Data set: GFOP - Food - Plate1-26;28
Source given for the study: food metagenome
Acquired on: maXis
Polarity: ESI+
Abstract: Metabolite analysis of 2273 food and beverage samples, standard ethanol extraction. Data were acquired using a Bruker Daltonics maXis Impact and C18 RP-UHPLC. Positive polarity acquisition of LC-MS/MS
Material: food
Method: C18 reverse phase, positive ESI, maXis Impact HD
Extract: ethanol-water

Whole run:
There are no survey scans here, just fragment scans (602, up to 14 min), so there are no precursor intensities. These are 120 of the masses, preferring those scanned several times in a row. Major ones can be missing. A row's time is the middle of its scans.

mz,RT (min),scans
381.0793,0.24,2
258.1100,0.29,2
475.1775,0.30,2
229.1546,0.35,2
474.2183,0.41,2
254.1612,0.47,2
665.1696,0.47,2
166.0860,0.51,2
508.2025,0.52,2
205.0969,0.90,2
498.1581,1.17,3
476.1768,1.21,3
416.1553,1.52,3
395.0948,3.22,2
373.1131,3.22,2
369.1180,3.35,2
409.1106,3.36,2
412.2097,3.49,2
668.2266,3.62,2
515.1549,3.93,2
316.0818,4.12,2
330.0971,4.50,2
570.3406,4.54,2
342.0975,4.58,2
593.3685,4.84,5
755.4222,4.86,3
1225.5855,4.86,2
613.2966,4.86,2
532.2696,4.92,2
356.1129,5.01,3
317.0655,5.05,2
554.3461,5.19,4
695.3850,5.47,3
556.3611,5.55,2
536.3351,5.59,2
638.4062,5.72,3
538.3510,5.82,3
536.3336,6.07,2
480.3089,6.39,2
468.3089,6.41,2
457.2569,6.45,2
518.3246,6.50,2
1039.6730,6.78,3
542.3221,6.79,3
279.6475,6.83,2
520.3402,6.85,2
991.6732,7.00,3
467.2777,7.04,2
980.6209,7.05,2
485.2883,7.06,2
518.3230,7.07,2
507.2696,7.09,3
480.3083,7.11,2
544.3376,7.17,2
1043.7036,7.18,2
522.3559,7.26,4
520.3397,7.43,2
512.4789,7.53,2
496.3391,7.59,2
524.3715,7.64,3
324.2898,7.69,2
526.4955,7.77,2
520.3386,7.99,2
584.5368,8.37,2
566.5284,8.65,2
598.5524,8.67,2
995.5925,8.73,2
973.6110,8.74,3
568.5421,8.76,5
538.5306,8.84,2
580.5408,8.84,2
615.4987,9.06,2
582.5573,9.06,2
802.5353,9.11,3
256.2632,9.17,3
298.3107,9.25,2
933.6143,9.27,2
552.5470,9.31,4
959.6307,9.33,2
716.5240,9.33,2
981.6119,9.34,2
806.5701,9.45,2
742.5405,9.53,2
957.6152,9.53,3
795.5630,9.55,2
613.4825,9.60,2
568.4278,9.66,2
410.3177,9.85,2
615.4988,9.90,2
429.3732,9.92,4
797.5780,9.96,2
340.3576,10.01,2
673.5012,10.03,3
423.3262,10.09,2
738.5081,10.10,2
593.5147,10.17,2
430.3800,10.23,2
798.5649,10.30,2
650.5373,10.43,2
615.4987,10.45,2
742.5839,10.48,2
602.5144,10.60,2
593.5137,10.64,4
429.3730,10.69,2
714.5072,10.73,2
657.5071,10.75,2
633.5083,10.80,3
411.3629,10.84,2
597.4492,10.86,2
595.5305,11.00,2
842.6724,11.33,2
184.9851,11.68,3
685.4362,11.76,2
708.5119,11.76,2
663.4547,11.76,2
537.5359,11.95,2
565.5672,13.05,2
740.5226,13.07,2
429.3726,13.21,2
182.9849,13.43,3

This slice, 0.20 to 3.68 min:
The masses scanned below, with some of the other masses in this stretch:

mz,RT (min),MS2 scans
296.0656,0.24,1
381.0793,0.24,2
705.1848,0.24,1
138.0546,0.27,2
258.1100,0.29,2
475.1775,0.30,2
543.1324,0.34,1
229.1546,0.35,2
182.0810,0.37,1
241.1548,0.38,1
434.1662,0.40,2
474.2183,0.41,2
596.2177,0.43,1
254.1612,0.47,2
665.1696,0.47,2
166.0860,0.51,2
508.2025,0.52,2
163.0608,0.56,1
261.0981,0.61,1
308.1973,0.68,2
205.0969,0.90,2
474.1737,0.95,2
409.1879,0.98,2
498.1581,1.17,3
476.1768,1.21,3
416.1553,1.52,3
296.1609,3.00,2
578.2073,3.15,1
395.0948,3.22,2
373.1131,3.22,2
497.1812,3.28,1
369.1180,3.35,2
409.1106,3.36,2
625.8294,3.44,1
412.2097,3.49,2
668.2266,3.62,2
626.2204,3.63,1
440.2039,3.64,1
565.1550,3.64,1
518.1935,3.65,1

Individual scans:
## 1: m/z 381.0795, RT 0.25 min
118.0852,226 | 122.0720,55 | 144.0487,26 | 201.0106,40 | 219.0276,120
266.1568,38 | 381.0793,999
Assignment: Precursor loses C6H10O5 to 219.0276. Composition C15H18NaO10+; not identified further. This scan alone may not settle the call.

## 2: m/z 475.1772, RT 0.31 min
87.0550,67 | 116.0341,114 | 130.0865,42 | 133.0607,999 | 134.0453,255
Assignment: Low-mass fragments fit 116.0341 C4H6NO3+, 87.0550 C3H7N2O+. No formula scored well. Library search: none.

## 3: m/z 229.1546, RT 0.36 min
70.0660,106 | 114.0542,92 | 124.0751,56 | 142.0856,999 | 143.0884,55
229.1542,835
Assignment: [M]+ of C11H21N2O3; best candidate, uncertain: Tmap, CC(C(=O)N1CCCC1C(=O)[O-])[N+](C)(C)C. (p = 0.69).
Structure candidates, most likely first:
- Tmap, CC(C(=O)N1CCCC1C(=O)[O-])[N+](C)(C)C as [M]+ 0.69
- C[N+](C)(C)CCC(=O)N1CCCC1C(=O)O as [M]+ (in silico) 0.03
- something else 0.28

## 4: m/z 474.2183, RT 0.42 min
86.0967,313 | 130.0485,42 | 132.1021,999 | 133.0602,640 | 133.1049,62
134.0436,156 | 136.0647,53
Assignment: Ion formula probably C18H36NO13+. Another ion of the same compound would help confirm this. (p = 0.69)

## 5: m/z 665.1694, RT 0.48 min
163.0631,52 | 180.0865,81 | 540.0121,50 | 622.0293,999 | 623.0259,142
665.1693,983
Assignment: Ion formula probably C25H38KO18+. Another ion of the same compound would help confirm this. Much of the strong signal is not assigned to this ion.

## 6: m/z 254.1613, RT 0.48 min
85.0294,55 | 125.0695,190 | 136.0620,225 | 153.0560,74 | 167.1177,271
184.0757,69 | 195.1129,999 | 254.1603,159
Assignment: Assigned ions: 195.1129 C10H15N2O2+, 167.1177 C9H15N2O+, 136.0620 C5H6N5+. [M+H]+ of C11H19N5O2; a weak lead is Verpacamide A, NC(N)=NCCCC1NC(=O)C2CCCN2C1=O or something close to it. (p = 0.64) Class: Carboxylic acids and derivatives.

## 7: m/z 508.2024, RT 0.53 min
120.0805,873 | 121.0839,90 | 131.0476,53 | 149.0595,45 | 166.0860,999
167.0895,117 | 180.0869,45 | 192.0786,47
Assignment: Ion formula probably C21H34NO13+. Another ion of the same compound would help confirm this. (p = 0.51)

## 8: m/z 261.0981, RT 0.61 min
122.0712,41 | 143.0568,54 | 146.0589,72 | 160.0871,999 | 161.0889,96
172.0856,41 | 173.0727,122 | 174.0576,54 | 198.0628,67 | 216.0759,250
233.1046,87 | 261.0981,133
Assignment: Precursor loses CH3NO to 216.0759. Tentative formulas, best first: C12H13N4O3+, score 0.42. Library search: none.

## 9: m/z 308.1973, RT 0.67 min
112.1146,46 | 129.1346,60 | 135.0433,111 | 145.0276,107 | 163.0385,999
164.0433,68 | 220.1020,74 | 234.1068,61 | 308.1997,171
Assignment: Fragment formulas: 163.0385 C9H7O3+, 145.0276 C9H5O2+, 135.0433 C8H7O2+. Ion C16H26N3O3+, likely [M+H]+ of C16H25N3O3; structure open. (p = 0.84).
Structure candidates for C16H25N3O3 [M+H]+, most likely first:
- N-caffeoylspermidine, NCCCCNCCCNC(=O)C=Cc1ccc(O)c(O)c1 0.19
- NCCCNCCCCNC(=O)C=Cc1ccc(O)c(O)c1 (in silico) 0.13
- something else 0.68

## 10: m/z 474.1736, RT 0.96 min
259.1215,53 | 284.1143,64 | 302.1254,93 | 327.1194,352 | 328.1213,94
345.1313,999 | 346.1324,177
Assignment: Precursor loses C5H7NO3 to 345.1313. Fragments: 302.1254 C14H16N5O3+, 284.1143 C14H14N5O2+. [M+H]+ of C20H23N7O7, probably Folinic acid, Nc1nc(=O)c2c([nH]1)NCC(CNc1ccc(C(=O)NC(CCC(=O)O)C(=O)O)cc1)N2C=O. (p = 0.75). Class: Carboxylic acids and derivatives.
Structure candidates for C20H23N7O7 [M+H]+, most likely first:
- Folinic acid, Nc1nc(=O)c2c([nH]1)NCC(CNc1ccc(C(=O)NC(CCC(=O)O)C(=O)O)cc1)N2C=O 0.75
- CN1C(=O)c2nc(N)nc(=O)n2CC1CNc1ccc(C(=O)NC(CCC(=O)O)C(=O)O)cc1 0.05
- 10-Formyltetrahydrofolate, Nc1nc2c(c(=O)[nH]1)NC(CN(C=O)c1ccc(C(=O)NC(CCC(=O)O)C(=O)O)cc1)CN2 0.03
- something else 0.17

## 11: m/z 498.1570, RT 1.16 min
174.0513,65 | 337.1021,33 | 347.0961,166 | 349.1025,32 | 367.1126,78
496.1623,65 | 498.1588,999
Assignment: Precursor loses C12H20O10 to 174.0513. Ion C20H29NNaO12+, likely [M+Na]+ of C20H29NO12; structure open. This scan alone may not settle the call. (p = 0.91).
Structure candidates for C20H29NO12 [M+Na]+, most likely first:
- NC(=O)C(OC1OC(COC2OC(CO)C(O)C(O)C2O)C(O)C(O)C1O)c1ccccc1 0.10
- something else 0.90

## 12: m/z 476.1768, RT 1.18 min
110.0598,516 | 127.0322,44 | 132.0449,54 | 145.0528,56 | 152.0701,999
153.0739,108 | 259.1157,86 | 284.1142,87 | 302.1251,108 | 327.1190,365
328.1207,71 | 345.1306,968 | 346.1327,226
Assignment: Elutes with scan 11, and together they fit one molecule, C20H29NO12, as [M+Na]+ there and [M+H]+ here. So this ion is probably C20H30NO12+.

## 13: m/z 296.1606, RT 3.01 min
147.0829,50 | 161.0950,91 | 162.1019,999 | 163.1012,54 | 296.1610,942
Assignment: Ion C14H22N3O4+, likely [M+H]+ of C14H21N3O4; structure open. (p = 0.80).
Structure candidates for C14H21N3O4 [M+H]+, most likely first:
- Cc1cc2nc(N)n(CC(O)C(O)C(O)CO)c2cc1C (in silico) 0.19
- something else 0.81

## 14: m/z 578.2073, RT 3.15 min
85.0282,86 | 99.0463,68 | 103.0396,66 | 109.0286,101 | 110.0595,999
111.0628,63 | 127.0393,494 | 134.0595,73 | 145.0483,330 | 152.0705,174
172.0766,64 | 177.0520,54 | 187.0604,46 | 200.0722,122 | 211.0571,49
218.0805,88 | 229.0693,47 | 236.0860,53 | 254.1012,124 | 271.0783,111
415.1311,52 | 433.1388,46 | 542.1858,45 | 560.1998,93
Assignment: Precursor loses C12H20O10 to 254.1012. Assigned product ions: 127.0393 C6H7O3+, 110.0595 C6H8NO+. Ion C24H36NO15+, likely [M+H]+ of C24H35NO15; structure open. (p = 0.87)

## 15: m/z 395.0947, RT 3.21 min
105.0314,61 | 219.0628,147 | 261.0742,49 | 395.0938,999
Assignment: Precursor loses C6H8O6 to 219.0628. Peaks explained: 219.0628 C10H12NaO4+, 105.0314 C5H6NaO+. [M+Na]+ of C16H20O10; a weak lead is O=C(OCC(O)COC1OC(C(=O)O)C(O)C(O)C1O)c1ccccc1 or something close to it. (p = 0.69).
Structure candidates for C16H20O10 [M+Na]+, most likely first:
- O=C(OCC(O)COC1OC(C(=O)O)C(O)C(O)C1O)c1ccccc1 0.33
- something else 0.67

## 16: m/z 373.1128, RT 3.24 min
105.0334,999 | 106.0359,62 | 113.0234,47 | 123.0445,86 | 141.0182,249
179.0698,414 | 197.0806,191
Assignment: Appears at about the same time as scan 15, and together they fit one molecule, C16H20O10, as [M+Na]+ there and [M+H]+ here. From this scan alone: Fragments: 197.0806 C10H13O4+, 179.0698 C10H11O3+, 141.0182 C6H5O4+, 123.0445 C7H7O2+, 105.0334 C7H5O+. 6-(3-benzoyloxy-2-hydroxypropoxy)-3,4,5-trihydroxyoxane-2-carboxylic acid, C16H20O10, [M+H]+, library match (level 2). SMILES O=C(OCC(O)COC1OC(C(=O)O)C(O)C(O)C1O)c1ccccc1 Isomers are not excluded.

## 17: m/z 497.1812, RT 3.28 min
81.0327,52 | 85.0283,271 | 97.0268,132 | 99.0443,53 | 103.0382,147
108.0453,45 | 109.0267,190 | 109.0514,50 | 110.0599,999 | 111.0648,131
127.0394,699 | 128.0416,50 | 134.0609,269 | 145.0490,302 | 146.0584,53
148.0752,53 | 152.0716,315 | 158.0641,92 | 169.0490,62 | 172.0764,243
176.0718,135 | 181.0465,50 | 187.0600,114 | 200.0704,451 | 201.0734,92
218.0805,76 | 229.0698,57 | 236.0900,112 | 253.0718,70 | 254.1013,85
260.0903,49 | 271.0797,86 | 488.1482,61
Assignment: Low-mass fragments fit 127.0394 C6H7O3+, 110.0599 C6H8NO+, 103.0382 C4H7O3+, 99.0443 C5H7O2+, 85.0283 C4H5O2+. No formula scored well. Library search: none.

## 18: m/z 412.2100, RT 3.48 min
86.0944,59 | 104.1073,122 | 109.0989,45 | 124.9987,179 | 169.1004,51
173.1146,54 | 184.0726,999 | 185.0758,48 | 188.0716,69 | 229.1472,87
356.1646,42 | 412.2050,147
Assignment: A weak lead: LPC 9:1;O, C17H34NO8P, [M+H]+. This scan alone may not settle the call. (p = 0.69)

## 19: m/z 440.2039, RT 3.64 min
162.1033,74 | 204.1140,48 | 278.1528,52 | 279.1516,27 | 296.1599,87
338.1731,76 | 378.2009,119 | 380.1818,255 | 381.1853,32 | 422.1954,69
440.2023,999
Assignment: Precursor loses C2H4O2 to 380.1818. Tentative formulas, best first: C23H31NNaO6+, score 0.47. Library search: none.

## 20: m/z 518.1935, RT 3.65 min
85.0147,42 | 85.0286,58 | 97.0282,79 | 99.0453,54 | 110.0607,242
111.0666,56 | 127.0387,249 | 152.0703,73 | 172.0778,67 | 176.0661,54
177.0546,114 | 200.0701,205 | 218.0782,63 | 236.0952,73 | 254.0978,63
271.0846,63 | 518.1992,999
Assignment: Low-mass fragments fit 110.0607 C6H8NO+, 85.0286 C4H5O2+. No formula scored well. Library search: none.

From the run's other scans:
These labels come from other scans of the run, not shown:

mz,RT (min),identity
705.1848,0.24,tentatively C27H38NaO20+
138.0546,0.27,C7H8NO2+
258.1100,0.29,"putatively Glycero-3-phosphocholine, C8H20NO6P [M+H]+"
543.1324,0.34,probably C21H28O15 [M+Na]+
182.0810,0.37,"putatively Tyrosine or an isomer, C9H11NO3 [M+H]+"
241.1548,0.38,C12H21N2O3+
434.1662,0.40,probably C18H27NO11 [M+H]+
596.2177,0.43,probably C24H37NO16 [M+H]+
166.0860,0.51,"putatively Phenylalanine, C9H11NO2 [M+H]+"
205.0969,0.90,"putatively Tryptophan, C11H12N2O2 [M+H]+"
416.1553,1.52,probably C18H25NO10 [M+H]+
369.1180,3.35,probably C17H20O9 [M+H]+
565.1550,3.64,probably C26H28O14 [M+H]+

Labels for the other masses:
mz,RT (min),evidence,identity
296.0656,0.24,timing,probably [M+K]+ of the molecule that gives 258.1100 (putatively Glycero-3-phosphocholine)
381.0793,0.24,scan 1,probably C15H18NaO10+
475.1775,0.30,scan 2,not assigned
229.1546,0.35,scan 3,"tentatively Tmap, C11H21N2O3 [M]+"
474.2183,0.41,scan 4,tentatively C18H36NO13+
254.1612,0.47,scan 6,"tentatively Verpacamide A or an isomer, C11H19N5O2 [M+H]+"
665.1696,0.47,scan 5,tentatively C25H38KO18+ (the spectrum may be mixed)
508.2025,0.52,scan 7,tentatively C21H34NO13+
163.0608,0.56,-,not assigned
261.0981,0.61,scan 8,not assigned
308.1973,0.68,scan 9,probably C16H25N3O3 [M+H]+
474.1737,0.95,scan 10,"likely Folinic acid, C20H23N7O7 [M+H]+"
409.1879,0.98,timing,probably [2M+H]+ of the molecule that gives 205.0969 (putatively Tryptophan)
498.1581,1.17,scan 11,probably C20H29NO12 [M+Na]+
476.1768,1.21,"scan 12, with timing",probably [M+H]+ of the molecule that gives 498.1581 (C20H29NO12)
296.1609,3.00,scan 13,probably C14H21N3O4 [M+H]+
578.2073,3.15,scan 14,probably C24H35NO15 [M+H]+
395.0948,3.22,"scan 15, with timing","tentatively O=C(OCC(O)COC1OC(C(=O)O)C(O)C(O)C1O)c1ccccc1 or an isomer, C16H20O10 [M+Na]+, though it may just be [M+Na]+ of the molecule that gives 373.1131 (C16H20O10)"
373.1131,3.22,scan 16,"putatively 6-(3-benzoyloxy-2-hydroxypropoxy)-3,4,5-trihydroxyoxane-2-carboxylic acid or an isomer, C16H20O10 [M+H]+"
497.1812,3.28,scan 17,not assigned
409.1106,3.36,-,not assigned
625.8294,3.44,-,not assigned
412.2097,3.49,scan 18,"tentatively LPC 9:1;O, C17H34NO8P [M+H]+"
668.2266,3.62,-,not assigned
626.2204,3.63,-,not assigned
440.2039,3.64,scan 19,not assigned
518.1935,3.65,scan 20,not assigned

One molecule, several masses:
- At 0.29 min, 2 masses probably come from one molecule, putatively Glycero-3-phosphocholine (C8H20NO6P): 258.1100 [M+H]+ and 296.0656 [M+K]+.
- At 0.90 min, 2 masses probably come from one molecule, putatively Tryptophan (C11H12N2O2): 205.0969 [M+H]+ and 409.1879 [2M+H]+.
- At 1.17 min, 2 masses probably come from one molecule, C20H29NO12: 498.1581 [M+Na]+ and 476.1768 [M+H]+.